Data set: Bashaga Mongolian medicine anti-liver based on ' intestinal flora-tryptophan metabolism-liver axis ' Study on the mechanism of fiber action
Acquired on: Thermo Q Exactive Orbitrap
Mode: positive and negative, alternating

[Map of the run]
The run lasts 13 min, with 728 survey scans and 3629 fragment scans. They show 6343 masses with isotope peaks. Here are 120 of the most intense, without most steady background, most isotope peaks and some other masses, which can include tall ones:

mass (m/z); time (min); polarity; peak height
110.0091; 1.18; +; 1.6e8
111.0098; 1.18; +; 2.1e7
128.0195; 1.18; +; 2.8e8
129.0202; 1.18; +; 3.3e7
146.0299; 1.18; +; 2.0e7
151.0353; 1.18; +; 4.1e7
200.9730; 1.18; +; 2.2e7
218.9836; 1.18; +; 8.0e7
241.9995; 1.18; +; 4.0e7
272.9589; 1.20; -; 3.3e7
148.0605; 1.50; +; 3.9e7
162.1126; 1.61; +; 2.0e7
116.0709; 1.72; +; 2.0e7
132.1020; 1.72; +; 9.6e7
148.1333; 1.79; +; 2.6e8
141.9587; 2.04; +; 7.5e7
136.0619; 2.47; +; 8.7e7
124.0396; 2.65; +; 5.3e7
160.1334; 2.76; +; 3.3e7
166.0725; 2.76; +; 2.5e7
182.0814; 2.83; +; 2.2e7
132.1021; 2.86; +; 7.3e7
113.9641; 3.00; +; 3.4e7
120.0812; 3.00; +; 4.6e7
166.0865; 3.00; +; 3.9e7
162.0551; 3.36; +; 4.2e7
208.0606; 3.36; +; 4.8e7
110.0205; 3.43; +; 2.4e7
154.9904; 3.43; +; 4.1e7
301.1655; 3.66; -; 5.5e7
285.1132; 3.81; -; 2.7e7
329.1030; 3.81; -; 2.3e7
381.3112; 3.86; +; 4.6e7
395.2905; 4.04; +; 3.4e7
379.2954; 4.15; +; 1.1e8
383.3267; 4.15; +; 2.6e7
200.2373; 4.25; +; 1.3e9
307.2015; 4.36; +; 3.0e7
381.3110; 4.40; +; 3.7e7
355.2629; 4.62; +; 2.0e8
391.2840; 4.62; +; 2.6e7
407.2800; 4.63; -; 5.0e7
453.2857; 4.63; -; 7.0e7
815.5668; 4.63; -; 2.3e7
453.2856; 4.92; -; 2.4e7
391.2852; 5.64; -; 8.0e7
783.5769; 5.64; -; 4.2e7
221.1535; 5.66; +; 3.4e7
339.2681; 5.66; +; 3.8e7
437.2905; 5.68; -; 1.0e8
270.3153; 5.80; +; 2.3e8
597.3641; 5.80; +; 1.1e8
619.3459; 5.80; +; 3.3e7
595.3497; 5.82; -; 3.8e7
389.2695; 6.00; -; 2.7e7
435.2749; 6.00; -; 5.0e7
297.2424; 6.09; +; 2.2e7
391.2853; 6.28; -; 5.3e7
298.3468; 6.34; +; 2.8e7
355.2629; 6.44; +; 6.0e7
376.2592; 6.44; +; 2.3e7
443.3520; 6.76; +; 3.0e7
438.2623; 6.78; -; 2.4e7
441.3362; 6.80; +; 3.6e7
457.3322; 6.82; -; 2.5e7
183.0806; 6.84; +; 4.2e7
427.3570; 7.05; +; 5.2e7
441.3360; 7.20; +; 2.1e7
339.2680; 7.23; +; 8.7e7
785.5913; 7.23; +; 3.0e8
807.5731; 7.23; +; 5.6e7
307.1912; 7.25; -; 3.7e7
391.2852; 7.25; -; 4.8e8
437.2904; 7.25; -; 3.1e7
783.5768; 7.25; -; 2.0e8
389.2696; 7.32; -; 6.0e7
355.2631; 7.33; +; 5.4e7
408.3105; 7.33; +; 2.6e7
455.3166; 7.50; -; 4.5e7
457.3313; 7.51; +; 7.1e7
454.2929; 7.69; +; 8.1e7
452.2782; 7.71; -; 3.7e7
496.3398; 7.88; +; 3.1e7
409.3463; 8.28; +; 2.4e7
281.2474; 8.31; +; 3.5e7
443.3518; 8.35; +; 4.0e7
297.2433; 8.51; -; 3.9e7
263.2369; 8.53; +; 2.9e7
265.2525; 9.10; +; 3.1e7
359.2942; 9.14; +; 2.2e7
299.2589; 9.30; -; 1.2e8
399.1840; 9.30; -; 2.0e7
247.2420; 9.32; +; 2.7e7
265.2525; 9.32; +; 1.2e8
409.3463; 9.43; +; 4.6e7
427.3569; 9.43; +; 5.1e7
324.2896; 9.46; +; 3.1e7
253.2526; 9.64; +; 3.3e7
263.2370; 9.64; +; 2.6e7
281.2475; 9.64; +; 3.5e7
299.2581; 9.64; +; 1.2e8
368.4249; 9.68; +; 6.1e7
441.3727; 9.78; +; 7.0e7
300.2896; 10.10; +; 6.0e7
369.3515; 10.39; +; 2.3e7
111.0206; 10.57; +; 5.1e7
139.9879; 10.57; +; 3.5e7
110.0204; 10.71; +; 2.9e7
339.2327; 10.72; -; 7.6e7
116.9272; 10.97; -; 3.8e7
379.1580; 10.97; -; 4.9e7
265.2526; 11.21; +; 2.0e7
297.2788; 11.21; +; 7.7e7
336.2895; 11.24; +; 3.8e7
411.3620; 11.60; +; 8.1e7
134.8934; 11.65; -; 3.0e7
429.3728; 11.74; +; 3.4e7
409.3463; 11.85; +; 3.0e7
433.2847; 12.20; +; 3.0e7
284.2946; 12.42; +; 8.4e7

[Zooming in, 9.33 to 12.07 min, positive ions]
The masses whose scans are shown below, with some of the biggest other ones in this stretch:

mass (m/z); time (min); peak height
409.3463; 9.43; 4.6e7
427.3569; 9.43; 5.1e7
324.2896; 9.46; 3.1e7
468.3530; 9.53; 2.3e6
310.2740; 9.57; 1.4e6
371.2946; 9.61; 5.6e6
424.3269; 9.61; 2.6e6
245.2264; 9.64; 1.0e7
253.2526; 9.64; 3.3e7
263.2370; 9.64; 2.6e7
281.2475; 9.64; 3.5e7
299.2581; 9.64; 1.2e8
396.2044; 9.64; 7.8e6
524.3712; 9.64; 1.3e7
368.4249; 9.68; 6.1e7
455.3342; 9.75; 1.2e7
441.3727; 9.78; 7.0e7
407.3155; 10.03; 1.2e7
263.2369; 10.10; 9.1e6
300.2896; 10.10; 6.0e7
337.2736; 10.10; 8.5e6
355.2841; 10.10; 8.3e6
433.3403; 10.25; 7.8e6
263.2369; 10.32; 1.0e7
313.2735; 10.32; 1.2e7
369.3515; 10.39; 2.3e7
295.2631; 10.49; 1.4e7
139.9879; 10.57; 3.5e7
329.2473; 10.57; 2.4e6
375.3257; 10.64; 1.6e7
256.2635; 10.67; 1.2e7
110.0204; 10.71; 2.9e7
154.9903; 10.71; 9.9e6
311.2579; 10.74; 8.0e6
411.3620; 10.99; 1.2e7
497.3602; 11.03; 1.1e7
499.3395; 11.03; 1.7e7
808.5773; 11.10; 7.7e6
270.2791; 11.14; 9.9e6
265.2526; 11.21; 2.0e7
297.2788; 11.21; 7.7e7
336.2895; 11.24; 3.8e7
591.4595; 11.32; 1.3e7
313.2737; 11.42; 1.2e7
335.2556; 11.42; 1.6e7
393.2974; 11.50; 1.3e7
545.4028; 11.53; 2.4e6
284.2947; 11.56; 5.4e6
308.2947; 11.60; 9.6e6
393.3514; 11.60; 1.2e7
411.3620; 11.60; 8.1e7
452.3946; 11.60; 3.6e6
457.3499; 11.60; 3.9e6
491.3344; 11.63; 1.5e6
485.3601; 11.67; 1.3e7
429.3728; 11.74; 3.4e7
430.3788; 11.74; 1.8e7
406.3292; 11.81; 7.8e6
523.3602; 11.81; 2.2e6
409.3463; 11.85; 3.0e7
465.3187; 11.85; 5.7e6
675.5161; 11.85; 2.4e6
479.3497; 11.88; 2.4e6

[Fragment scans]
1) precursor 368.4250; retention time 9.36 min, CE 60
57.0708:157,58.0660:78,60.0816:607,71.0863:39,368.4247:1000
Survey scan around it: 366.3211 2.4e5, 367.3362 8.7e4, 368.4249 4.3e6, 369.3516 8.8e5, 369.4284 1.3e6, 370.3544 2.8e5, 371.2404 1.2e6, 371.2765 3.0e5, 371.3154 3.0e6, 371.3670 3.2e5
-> Tentatively docosyl(trimethyl)azanium, CCCCCCCCCCCCCCCCCCCCCC[N+](C)(C)C or a related isomer (C25H54N, [M]+). Likely class: Organonitrogen compounds.
Candidates for C25H54N [M]+, with the chance of each:
docosyl(trimethyl)azanium, CCCCCCCCCCCCCCCCCCCCCC[N+](C)(C)C: 45%
none of these: 55%
Assigned peaks:
m/z 368.4247 C25H54N+ precursor
m/z 71.0863 C5H11+
m/z 60.0816 C3H10N+
m/z 58.0660 C3H8N+
m/z 57.0708 C4H9+

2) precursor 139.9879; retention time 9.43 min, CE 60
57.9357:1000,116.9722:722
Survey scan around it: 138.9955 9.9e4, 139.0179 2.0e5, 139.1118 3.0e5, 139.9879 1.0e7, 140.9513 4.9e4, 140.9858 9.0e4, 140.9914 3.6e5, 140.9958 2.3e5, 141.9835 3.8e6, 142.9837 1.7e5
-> Likely inorganic or metal-containing ion.

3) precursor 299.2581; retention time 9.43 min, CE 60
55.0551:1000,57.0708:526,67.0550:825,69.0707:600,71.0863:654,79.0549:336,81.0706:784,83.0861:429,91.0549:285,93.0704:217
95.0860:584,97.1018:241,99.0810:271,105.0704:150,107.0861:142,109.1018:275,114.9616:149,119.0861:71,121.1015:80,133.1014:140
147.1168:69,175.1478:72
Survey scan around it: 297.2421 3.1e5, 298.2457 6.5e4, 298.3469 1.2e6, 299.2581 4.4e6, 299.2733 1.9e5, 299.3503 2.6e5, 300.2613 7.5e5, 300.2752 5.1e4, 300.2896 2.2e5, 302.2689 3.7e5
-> C18H35O3+; most likely C18H34O3 as [M+H]+. No structure assigned. Likely class: Fatty Acyls.
Assigned peaks:
m/z 147.1168 C11H15+
m/z 133.1014 C10H13+
m/z 121.1015 C9H13+
m/z 119.0861 C9H11+
m/z 109.1018 C8H13+
m/z 107.0861 C8H11+
m/z 105.0704 C8H9+
m/z 99.0810 C6H11O+
m/z 97.1018 C7H13+
m/z 95.0860 C7H11+
m/z 93.0704 C7H9+
m/z 91.0549 C7H7+
m/z 83.0861 C6H11+
m/z 81.0706 C6H9+
m/z 79.0549 C6H7+
m/z 71.0863 C5H11+
m/z 69.0707 C5H9+
m/z 67.0550 C5H7+
m/z 57.0708 C4H9+
m/z 55.0551 C4H7+

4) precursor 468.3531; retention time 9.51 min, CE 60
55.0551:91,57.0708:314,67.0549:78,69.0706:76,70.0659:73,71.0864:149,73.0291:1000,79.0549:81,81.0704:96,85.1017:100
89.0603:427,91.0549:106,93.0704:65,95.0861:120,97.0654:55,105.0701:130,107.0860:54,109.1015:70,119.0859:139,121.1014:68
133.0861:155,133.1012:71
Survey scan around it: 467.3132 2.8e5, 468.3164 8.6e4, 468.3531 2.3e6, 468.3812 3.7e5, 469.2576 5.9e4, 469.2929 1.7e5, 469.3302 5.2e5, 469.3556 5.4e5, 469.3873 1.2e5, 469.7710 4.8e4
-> Ion formula probably C23H50NO8+. The call may need more than this one scan.
Assigned peaks:
m/z 133.1012 C10H13+
m/z 133.0861 C6H13O3+
m/z 121.1014 C9H13+
m/z 119.0859 C9H11+
m/z 109.1015 C8H13+
m/z 107.0860 C8H11+
m/z 105.0701 C8H9+
m/z 97.0654 C6H9O+
m/z 95.0861 C7H11+
m/z 93.0704 C7H9+
m/z 91.0549 C7H7+
m/z 89.0603 C4H9O2+
m/z 85.1017 C6H13+
m/z 81.0704 C6H9+
m/z 79.0549 C6H7+
m/z 73.0291 C3H5O2+
m/z 71.0864 C5H11+
m/z 69.0706 C5H9+
m/z 67.0549 C5H7+
m/z 57.0708 C4H9+
m/z 55.0551 C4H7+

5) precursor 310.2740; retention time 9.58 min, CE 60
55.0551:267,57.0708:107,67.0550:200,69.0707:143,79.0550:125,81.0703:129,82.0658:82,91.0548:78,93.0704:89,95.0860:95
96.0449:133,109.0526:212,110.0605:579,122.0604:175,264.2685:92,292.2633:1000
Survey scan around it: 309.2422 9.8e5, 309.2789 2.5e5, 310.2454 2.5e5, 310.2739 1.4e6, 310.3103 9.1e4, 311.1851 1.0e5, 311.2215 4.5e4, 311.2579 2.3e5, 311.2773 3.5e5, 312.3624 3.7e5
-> The ion is C19H36NO2+.
Assigned peaks:
m/z 122.0604 C7H8NO+
m/z 110.0605 C6H8NO+
m/z 109.0526 C6H7NO+•
m/z 96.0449 C5H6NO+
m/z 95.0860 C7H11+
m/z 93.0704 C7H9+
m/z 91.0548 C7H7+
m/z 82.0658 C5H8N+
m/z 81.0703 C6H9+
m/z 79.0550 C6H7+
m/z 69.0707 C5H9+
m/z 67.0550 C5H7+
m/z 57.0708 C4H9+
m/z 55.0551 C4H7+

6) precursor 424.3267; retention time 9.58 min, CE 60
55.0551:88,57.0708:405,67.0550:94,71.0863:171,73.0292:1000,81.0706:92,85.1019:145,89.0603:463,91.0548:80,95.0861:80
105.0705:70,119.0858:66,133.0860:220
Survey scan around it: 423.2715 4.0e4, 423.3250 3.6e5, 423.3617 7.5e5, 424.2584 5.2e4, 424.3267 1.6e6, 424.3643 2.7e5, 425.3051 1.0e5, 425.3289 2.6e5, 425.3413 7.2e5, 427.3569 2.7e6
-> C21H46NO7+; most likely C21H42O7 as [M+NH4]+. No structure assigned. Likely class: Carboxylic acids and derivatives.
Candidates for C21H42O7 [M+NH4]+, with the chance of each:
CCCCCCCCCCOCCOCCOCCOCCOCCOC=O (in silico): 17%
none of these: 83%
Assigned peaks:
m/z 133.0860 C6H13O3+
m/z 119.0858 C9H11+
m/z 105.0705 C8H9+
m/z 95.0861 C7H11+
m/z 91.0548 C7H7+
m/z 89.0603 C4H9O2+
m/z 85.1019 C6H13+
m/z 81.0706 C6H9+
m/z 73.0292 C3H5O2+
m/z 71.0863 C5H11+
m/z 67.0550 C5H7+
m/z 57.0708 C4H9+
m/z 55.0551 C4H7+

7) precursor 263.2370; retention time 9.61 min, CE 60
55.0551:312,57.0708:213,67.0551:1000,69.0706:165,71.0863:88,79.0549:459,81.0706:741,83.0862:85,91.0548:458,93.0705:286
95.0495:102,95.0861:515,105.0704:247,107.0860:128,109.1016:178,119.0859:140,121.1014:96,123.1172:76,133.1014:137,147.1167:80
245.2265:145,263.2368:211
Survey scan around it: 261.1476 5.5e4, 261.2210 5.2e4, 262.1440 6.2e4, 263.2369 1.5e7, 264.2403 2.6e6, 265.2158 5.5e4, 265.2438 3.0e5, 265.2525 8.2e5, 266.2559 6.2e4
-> Elutes with scan 3, and together they fit one molecule, C18H34O3, as [M+H]+ there and [M+H-2H2O]+ here. The ion is then C18H31O+.
Assigned peaks:
m/z 263.2368 C18H31O+ precursor
m/z 245.2265 C18H29+ (H2O lost)
m/z 147.1167 C11H15+
m/z 133.1014 C10H13+
m/z 123.1172 C9H15+
m/z 121.1014 C9H13+
m/z 119.0859 C9H11+
m/z 109.1016 C8H13+
m/z 107.0860 C8H11+
m/z 105.0704 C8H9+
m/z 95.0861 C7H11+
m/z 95.0495 C6H7O+
m/z 93.0705 C7H9+
m/z 91.0548 C7H7+
m/z 83.0862 C6H11+
m/z 81.0706 C6H9+
m/z 79.0549 C6H7+
m/z 71.0863 C5H11+
m/z 69.0706 C5H9+
m/z 67.0551 C5H7+
m/z 57.0708 C4H9+
m/z 55.0551 C4H7+

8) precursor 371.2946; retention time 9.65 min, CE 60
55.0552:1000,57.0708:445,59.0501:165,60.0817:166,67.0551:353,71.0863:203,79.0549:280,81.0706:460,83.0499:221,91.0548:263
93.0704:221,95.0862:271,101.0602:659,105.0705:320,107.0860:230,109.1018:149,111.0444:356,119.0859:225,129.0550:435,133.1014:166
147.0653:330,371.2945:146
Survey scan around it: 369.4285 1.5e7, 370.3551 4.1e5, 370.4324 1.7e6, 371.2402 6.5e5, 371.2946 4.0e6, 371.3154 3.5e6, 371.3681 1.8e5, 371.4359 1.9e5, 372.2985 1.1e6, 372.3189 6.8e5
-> The ion is C25H39O2+. Likely class: Steroids and steroid derivatives. A better scan would help confirm this. The spectrum may be mixed.
Candidates for C25H42O4 [M+H-2H2O]+, with the chance of each:
Methyl Deoxycholate, COC(=O)CCC(C)C1CCC2C3CCC4CC(O)CCC4(C)C3CC(O)C12C: 7%
COC(=O)CCC(C)C1CCC2C3CCC4CC(O)CCC4(C)C3C(O)CC12C: 3%
none of these: 90%
Assigned peaks:
m/z 371.2945 C25H39O2+ precursor
m/z 133.1014 C10H13+
m/z 119.0859 C9H11+
m/z 111.0444 C6H7O2+
m/z 109.1018 C8H13+
m/z 107.0860 C8H11+
m/z 105.0705 C8H9+
m/z 101.0602 C5H9O2+
m/z 95.0862 C7H11+
m/z 93.0704 C7H9+
m/z 91.0548 C7H7+
m/z 83.0499 C5H7O+
m/z 81.0706 C6H9+
m/z 79.0549 C6H7+
m/z 71.0863 C5H11+
m/z 67.0551 C5H7+
m/z 59.0501 C3H7O+
m/z 57.0708 C4H9+
m/z 55.0552 C4H7+

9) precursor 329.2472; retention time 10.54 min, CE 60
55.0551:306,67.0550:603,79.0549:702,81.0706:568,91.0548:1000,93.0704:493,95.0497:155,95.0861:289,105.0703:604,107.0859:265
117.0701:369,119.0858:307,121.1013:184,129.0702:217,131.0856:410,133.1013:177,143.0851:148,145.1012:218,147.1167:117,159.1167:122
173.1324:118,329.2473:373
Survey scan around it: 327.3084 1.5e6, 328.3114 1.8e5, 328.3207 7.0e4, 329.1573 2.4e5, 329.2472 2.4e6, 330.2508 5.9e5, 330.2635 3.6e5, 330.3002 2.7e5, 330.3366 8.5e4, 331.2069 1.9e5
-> Tentatively the lipid FA 22:6 (C22H32O2, [M+H]+).
Assigned peaks:
m/z 329.2473 C22H33O2+ precursor
m/z 173.1324 C13H17+
m/z 159.1167 C12H15+
m/z 147.1167 C11H15+
m/z 145.1012 C11H13+
m/z 133.1013 C10H13+
m/z 131.0856 C10H11+
m/z 129.0702 C10H9+
m/z 121.1013 C9H13+
m/z 119.0858 C9H11+
m/z 117.0701 C9H9+
m/z 107.0859 C8H11+
m/z 105.0703 C8H9+
m/z 95.0861 C7H11+
m/z 95.0497 C6H7O+
m/z 93.0704 C7H9+
m/z 91.0548 C7H7+
m/z 81.0706 C6H9+
m/z 79.0549 C6H7+
m/z 67.0550 C5H7+
m/z 55.0551 C4H7+

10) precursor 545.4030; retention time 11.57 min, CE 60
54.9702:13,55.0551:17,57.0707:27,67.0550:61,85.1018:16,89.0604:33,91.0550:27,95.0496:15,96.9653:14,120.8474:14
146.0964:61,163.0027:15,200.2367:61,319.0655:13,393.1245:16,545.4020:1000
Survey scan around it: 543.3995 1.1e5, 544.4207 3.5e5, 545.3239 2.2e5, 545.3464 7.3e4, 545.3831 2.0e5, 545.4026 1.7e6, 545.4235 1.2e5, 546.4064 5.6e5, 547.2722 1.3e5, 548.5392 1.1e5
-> The ion is C28H58NaO8+. This ion alone may not settle the call.

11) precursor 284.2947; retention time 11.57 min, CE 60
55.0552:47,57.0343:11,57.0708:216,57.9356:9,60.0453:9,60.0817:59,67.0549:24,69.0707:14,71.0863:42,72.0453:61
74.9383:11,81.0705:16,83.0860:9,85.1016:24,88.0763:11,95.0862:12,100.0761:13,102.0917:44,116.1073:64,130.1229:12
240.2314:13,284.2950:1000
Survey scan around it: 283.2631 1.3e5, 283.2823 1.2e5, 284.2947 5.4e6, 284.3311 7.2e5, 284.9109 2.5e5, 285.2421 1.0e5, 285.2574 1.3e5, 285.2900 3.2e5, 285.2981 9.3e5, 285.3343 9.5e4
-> Tentatively N,N-dimethylhexadecanamide, CCCCCCCCCCCCCCCC(=O)N(C)C or a related isomer (C18H37NO, [M+H]+). Likely class: Fatty Acyls.
Assigned peaks:
m/z 284.2950 C18H38NO+ precursor
m/z 130.1229 C7H16NO+
m/z 116.1073 C6H14NO+
m/z 102.0917 C5H12NO+
m/z 100.0761 C5H10NO+
m/z 95.0862 C7H11+
m/z 88.0763 C4H10NO+
m/z 85.1016 C6H13+
m/z 83.0860 C6H11+
m/z 81.0705 C6H9+
m/z 72.0453 C3H6NO+
m/z 71.0863 C5H11+
m/z 69.0707 C5H9+
m/z 67.0549 C5H7+
m/z 60.0817 C3H10N+
m/z 60.0453 C2H6NO+
m/z 57.0708 C4H9+
m/z 57.0343 C3H5O+
m/z 55.0552 C4H7+

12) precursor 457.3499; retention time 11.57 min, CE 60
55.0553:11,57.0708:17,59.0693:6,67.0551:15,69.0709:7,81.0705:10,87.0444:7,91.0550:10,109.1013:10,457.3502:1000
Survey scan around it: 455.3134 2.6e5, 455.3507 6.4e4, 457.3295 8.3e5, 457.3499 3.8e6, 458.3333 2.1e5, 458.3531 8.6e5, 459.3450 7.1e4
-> C24H50NaO6+; most likely C24H50O6 as [M+Na]+. No structure assigned. Likely class: Organooxygen compounds. This ion alone may not settle the call.
Assigned peaks:
m/z 457.3502 C24H50NaO6+ precursor
m/z 109.1013 C8H13+
m/z 91.0550 C7H7+
m/z 87.0444 C4H7O2+
m/z 81.0705 C6H9+
m/z 69.0709 C5H9+
m/z 67.0551 C5H7+
m/z 57.0708 C4H9+
m/z 55.0553 C4H7+

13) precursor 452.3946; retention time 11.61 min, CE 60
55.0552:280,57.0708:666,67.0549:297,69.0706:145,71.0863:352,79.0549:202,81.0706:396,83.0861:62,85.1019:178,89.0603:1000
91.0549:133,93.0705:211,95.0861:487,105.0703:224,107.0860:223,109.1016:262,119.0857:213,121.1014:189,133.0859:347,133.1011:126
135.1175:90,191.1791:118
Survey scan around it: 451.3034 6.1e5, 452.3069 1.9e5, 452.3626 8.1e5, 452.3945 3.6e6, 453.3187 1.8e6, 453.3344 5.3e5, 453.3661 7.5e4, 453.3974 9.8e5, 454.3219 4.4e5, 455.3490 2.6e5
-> Elutes with scan 12, and the two masses fit one molecule, C24H50O6, as [M+Na]+ there and [M+NH4]+ here. The ion is then C24H54NO6+.
Candidates for C24H50O6 [M+NH4]+, with the chance of each:
CCCCCCCCCCCCCCOCCOCCOCCOCCOCCO: 46%
none of these: 54%
Assigned peaks:
m/z 135.1175 C10H15+
m/z 133.1011 C10H13+
m/z 121.1014 C9H13+
m/z 119.0857 C9H11+
m/z 109.1016 C8H13+
m/z 107.0860 C8H11+
m/z 105.0703 C8H9+
m/z 95.0861 C7H11+
m/z 93.0705 C7H9+
m/z 91.0549 C7H7+
m/z 85.1019 C6H13+
m/z 83.0861 C6H11+
m/z 81.0706 C6H9+
m/z 79.0549 C6H7+
m/z 71.0863 C5H11+
m/z 69.0706 C5H9+
m/z 67.0549 C5H7+
m/z 57.0708 C4H9+
m/z 55.0552 C4H7+

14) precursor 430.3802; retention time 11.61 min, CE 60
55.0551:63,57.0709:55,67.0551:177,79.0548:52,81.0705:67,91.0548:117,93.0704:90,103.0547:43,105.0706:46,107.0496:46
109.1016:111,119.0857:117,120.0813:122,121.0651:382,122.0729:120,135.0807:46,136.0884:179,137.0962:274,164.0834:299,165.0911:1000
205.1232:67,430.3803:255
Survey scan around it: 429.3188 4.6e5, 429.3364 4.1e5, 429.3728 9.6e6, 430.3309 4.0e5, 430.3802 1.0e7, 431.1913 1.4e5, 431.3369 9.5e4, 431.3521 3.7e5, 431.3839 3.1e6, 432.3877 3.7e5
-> Low-mass fragments fit 121.0651 C8H9O+, 120.0813 C8H10N+, 119.0857 C9H11+, 109.1016 C8H13+, 93.0704 C7H9+, 91.0548 C7H7+, 81.0705 C6H9+, 79.0548 C6H7+.

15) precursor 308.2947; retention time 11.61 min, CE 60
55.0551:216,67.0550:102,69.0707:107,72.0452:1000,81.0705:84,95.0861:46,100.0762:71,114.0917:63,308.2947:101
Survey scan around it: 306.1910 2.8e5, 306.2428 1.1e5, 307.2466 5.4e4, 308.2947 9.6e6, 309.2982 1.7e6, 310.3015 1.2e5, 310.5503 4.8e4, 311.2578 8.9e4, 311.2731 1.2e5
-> Tentatively the lipid FA 18:2 amide of dimethylamine (C20H37NO, [M+H]+).
Assigned peaks:
m/z 308.2947 C20H38NO+ precursor
m/z 114.0917 C6H12NO+
m/z 100.0762 C5H10NO+
m/z 95.0861 C7H11+
m/z 81.0705 C6H9+
m/z 72.0452 C3H6NO+
m/z 69.0707 C5H9+
m/z 67.0550 C5H7+
m/z 55.0551 C4H7+

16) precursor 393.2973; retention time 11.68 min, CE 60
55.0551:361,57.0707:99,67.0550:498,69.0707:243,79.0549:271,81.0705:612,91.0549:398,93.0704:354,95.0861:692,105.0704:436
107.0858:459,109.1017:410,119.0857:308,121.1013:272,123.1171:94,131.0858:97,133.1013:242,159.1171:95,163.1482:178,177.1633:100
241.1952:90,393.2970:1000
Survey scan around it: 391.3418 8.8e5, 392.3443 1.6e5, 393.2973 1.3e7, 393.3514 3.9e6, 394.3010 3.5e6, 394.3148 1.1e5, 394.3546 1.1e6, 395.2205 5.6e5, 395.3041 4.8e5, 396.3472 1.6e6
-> C22H42NaO4+; most likely C22H42O4 as [M+Na]+. No structure assigned.
Assigned peaks:
m/z 393.2970 C22H42NaO4+ precursor
m/z 163.1482 C12H19+
m/z 159.1171 C12H15+
m/z 133.1013 C10H13+
m/z 131.0858 C10H11+
m/z 123.1171 C9H15+
m/z 121.1013 C9H13+
m/z 119.0857 C9H11+
m/z 109.1017 C8H13+
m/z 107.0858 C8H11+
m/z 105.0704 C8H9+
m/z 95.0861 C7H11+
m/z 93.0704 C7H9+
m/z 91.0549 C7H7+
m/z 81.0705 C6H9+
m/z 79.0549 C6H7+
m/z 69.0707 C5H9+
m/z 67.0550 C5H7+
m/z 57.0707 C4H9+
m/z 55.0551 C4H7+

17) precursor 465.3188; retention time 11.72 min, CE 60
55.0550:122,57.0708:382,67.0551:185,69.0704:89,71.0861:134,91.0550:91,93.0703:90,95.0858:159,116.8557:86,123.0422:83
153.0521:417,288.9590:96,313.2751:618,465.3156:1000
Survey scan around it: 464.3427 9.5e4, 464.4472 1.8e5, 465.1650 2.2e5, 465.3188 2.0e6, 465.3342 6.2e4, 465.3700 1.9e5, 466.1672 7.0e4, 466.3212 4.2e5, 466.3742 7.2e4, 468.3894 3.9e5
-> Low-mass fragments fit 95.0858 C7H11+, 93.0703 C7H9+, 91.0550 C7H7+, 71.0861 C5H11+, 69.0704 C5H9+.

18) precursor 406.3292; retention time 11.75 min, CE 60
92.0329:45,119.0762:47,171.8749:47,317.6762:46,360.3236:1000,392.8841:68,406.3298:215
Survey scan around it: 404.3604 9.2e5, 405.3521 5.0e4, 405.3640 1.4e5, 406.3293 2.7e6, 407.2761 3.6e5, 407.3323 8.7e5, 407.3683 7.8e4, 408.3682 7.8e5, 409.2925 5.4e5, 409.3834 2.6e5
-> Ion formula probably C23H45NNaO3+.

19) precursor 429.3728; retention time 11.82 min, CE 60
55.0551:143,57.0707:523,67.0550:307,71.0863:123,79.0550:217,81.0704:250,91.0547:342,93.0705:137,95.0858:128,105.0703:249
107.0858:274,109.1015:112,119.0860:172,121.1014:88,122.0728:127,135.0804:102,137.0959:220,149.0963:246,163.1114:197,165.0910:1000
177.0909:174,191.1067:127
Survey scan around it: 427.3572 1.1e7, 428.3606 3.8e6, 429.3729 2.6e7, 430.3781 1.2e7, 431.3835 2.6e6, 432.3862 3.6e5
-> Ion formula probably C29H49O2+.
Assigned peaks:
m/z 191.1067 C12H15O2+
m/z 177.0909 C11H13O2+
m/z 165.0910 C10H13O2+
m/z 149.0963 C10H13O+
m/z 137.0959 C9H13O+
m/z 135.0804 C9H11O+
m/z 122.0728 C8H10O+•
m/z 121.1014 C9H13+
m/z 119.0860 C9H11+
m/z 109.1015 C8H13+
m/z 107.0858 C8H11+
m/z 105.0703 C8H9+
m/z 95.0858 C7H11+
m/z 93.0705 C7H9+
m/z 91.0547 C7H7+
m/z 81.0704 C6H9+
m/z 79.0550 C6H7+
m/z 71.0863 C5H11+
m/z 67.0550 C5H7+
m/z 57.0707 C4H9+
m/z 55.0551 C4H7+

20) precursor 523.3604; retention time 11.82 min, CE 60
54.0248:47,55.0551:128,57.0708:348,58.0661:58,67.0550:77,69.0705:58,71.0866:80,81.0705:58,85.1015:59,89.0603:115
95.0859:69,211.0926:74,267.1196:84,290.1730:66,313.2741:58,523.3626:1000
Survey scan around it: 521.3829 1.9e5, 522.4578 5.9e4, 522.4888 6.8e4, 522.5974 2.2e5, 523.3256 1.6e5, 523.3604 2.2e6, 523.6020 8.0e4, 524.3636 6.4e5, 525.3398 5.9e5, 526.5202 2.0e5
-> Ion formula probably C28H52NaO7+.
Assigned peaks:
m/z 523.3626 C28H52NaO7+ precursor
m/z 95.0859 C7H11+
m/z 85.1015 C6H13+
m/z 81.0705 C6H9+
m/z 71.0866 C5H11+
m/z 69.0705 C5H9+
m/z 67.0550 C5H7+
m/z 57.0708 C4H9+
m/z 55.0551 C4H7+

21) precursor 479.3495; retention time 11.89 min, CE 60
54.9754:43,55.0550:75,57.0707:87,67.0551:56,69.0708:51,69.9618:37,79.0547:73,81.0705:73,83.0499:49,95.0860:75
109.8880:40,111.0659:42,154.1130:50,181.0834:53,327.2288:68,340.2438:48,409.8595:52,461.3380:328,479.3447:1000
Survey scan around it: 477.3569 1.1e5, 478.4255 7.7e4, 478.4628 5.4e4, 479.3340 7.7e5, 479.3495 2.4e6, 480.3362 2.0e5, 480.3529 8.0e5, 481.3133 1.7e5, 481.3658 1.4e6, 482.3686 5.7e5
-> Low-mass fragments fit 95.0860 C7H11+, 83.0499 C5H7O+, 81.0705 C6H9+, 79.0547 C6H7+.

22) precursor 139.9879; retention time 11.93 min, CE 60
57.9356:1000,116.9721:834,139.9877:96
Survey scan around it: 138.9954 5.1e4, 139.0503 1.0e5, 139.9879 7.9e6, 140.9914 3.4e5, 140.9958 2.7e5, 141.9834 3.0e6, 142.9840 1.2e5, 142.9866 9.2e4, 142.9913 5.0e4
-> Likely inorganic or metal-containing ion. A better scan would help confirm this.

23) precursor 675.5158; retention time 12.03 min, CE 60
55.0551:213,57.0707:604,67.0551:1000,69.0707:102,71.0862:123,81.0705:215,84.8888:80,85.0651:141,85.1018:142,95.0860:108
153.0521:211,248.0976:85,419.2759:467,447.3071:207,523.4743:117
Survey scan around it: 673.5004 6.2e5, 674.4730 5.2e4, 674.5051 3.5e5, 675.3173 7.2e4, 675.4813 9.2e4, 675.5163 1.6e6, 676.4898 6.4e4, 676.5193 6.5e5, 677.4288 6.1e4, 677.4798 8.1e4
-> Low-mass fragments fit 95.0860 C7H11+, 85.1018 C6H13+, 85.0651 C5H9O+, 81.0705 C6H9+, 71.0862 C5H11+, 69.0707 C5H9+.

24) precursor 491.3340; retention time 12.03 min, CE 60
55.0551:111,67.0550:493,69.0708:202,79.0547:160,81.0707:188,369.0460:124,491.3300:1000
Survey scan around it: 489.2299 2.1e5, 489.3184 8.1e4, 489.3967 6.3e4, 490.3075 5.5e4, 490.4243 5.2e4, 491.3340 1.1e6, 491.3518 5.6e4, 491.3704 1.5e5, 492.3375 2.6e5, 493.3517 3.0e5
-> Low-mass fragments fit 81.0707 C6H9+, 79.0547 C6H7+, 67.0550 C5H7+.

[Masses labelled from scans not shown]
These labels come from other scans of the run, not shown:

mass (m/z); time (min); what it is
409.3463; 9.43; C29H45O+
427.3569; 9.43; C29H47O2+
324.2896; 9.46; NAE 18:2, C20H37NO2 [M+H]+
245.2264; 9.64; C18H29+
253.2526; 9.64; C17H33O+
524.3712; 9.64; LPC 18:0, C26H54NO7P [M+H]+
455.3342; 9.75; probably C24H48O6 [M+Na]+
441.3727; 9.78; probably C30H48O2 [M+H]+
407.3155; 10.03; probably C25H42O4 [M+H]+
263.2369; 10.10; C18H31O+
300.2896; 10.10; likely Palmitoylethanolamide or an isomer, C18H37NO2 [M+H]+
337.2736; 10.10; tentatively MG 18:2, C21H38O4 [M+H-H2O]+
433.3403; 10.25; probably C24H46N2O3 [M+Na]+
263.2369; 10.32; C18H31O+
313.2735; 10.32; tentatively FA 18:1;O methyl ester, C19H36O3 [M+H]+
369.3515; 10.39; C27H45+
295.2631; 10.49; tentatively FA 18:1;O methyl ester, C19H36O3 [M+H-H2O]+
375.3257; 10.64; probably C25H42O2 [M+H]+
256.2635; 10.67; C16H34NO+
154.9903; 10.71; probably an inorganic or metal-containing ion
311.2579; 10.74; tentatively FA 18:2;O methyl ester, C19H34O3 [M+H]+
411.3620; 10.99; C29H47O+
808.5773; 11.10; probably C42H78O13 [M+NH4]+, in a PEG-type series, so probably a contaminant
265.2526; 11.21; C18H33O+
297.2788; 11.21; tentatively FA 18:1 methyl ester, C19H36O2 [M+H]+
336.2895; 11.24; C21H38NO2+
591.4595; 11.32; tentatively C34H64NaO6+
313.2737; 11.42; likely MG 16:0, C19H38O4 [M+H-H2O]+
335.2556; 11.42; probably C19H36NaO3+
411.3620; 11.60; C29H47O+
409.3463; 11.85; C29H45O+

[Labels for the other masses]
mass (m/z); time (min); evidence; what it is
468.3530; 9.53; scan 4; tentatively C23H50NO8+
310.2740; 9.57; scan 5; C19H36NO2+
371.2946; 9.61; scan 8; probably C25H39O2+ (the spectrum may be mixed)
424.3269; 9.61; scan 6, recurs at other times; probably C21H42O7 [M+NH4]+ (perhaps background, or a peak's tail)
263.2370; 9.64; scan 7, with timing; probably [M+H-2H2O]+ of the molecule that gives 299.2581 (C18H34O3)
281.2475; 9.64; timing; probably [M+H-H2O]+ of the molecule that gives 299.2581 (C18H34O3)
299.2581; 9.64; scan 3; probably C18H34O3 [M+H]+
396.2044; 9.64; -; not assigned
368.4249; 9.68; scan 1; tentatively docosyl(trimethyl)azanium or an isomer, C25H54N [M]+, usually a lab contaminant
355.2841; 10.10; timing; probably [M+H]+ of the molecule that gives 337.2736 (tentatively MG 18:2)
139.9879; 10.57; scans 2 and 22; probably an inorganic or metal-containing ion
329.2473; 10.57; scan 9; tentatively FA 22:6, C22H32O2 [M+H]+
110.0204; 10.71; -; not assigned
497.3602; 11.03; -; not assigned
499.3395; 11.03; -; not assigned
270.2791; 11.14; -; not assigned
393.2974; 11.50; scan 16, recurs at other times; probably C22H42O4 [M+Na]+ (perhaps background, or a peak's tail)
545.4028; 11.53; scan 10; probably C28H58NaO8+, in a PEG-type series, so probably a contaminant
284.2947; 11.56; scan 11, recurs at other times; tentatively N,N-dimethylhexadecanamide or an isomer, C18H37NO [M+H]+, usually a lab contaminant (perhaps background, or a peak's tail)
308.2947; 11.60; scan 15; tentatively FA 18:2 amide of dimethylamine, C20H37NO [M+H]+
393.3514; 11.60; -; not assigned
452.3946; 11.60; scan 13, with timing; probably [M+NH4]+ of the molecule that gives 457.3499 (C24H50O6), in a PEG-type series, so probably a contaminant
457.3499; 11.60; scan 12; probably C24H50O6 [M+Na]+, in a PEG-type series, so probably a contaminant
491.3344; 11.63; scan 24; not assigned
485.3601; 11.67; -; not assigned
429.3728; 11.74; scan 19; tentatively C29H49O2+
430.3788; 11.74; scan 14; not assigned
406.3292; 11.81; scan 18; tentatively C23H45NNaO3+
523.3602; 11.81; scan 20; tentatively C28H52NaO7+
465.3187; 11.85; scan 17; not assigned
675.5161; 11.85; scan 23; not assigned
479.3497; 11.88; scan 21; not assigned

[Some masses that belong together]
- At 9.64 min, 3 masses probably come from one molecule, C18H34O3: 299.2581 [M+H]+, 281.2475 [M+H-H2O]+ and 263.2370 [M+H-2H2O]+.
- At 10.10 min, 2 masses probably come from one molecule, tentatively MG 18:2 (C21H38O4): 337.2736 [M+H-H2O]+ and 355.2841 [M+H]+.
- At 11.60 min, 2 masses probably come from one molecule, C24H50O6, in a PEG-type series, so probably a contaminant: 457.3499 [M+Na]+ and 452.3946 [M+NH4]+.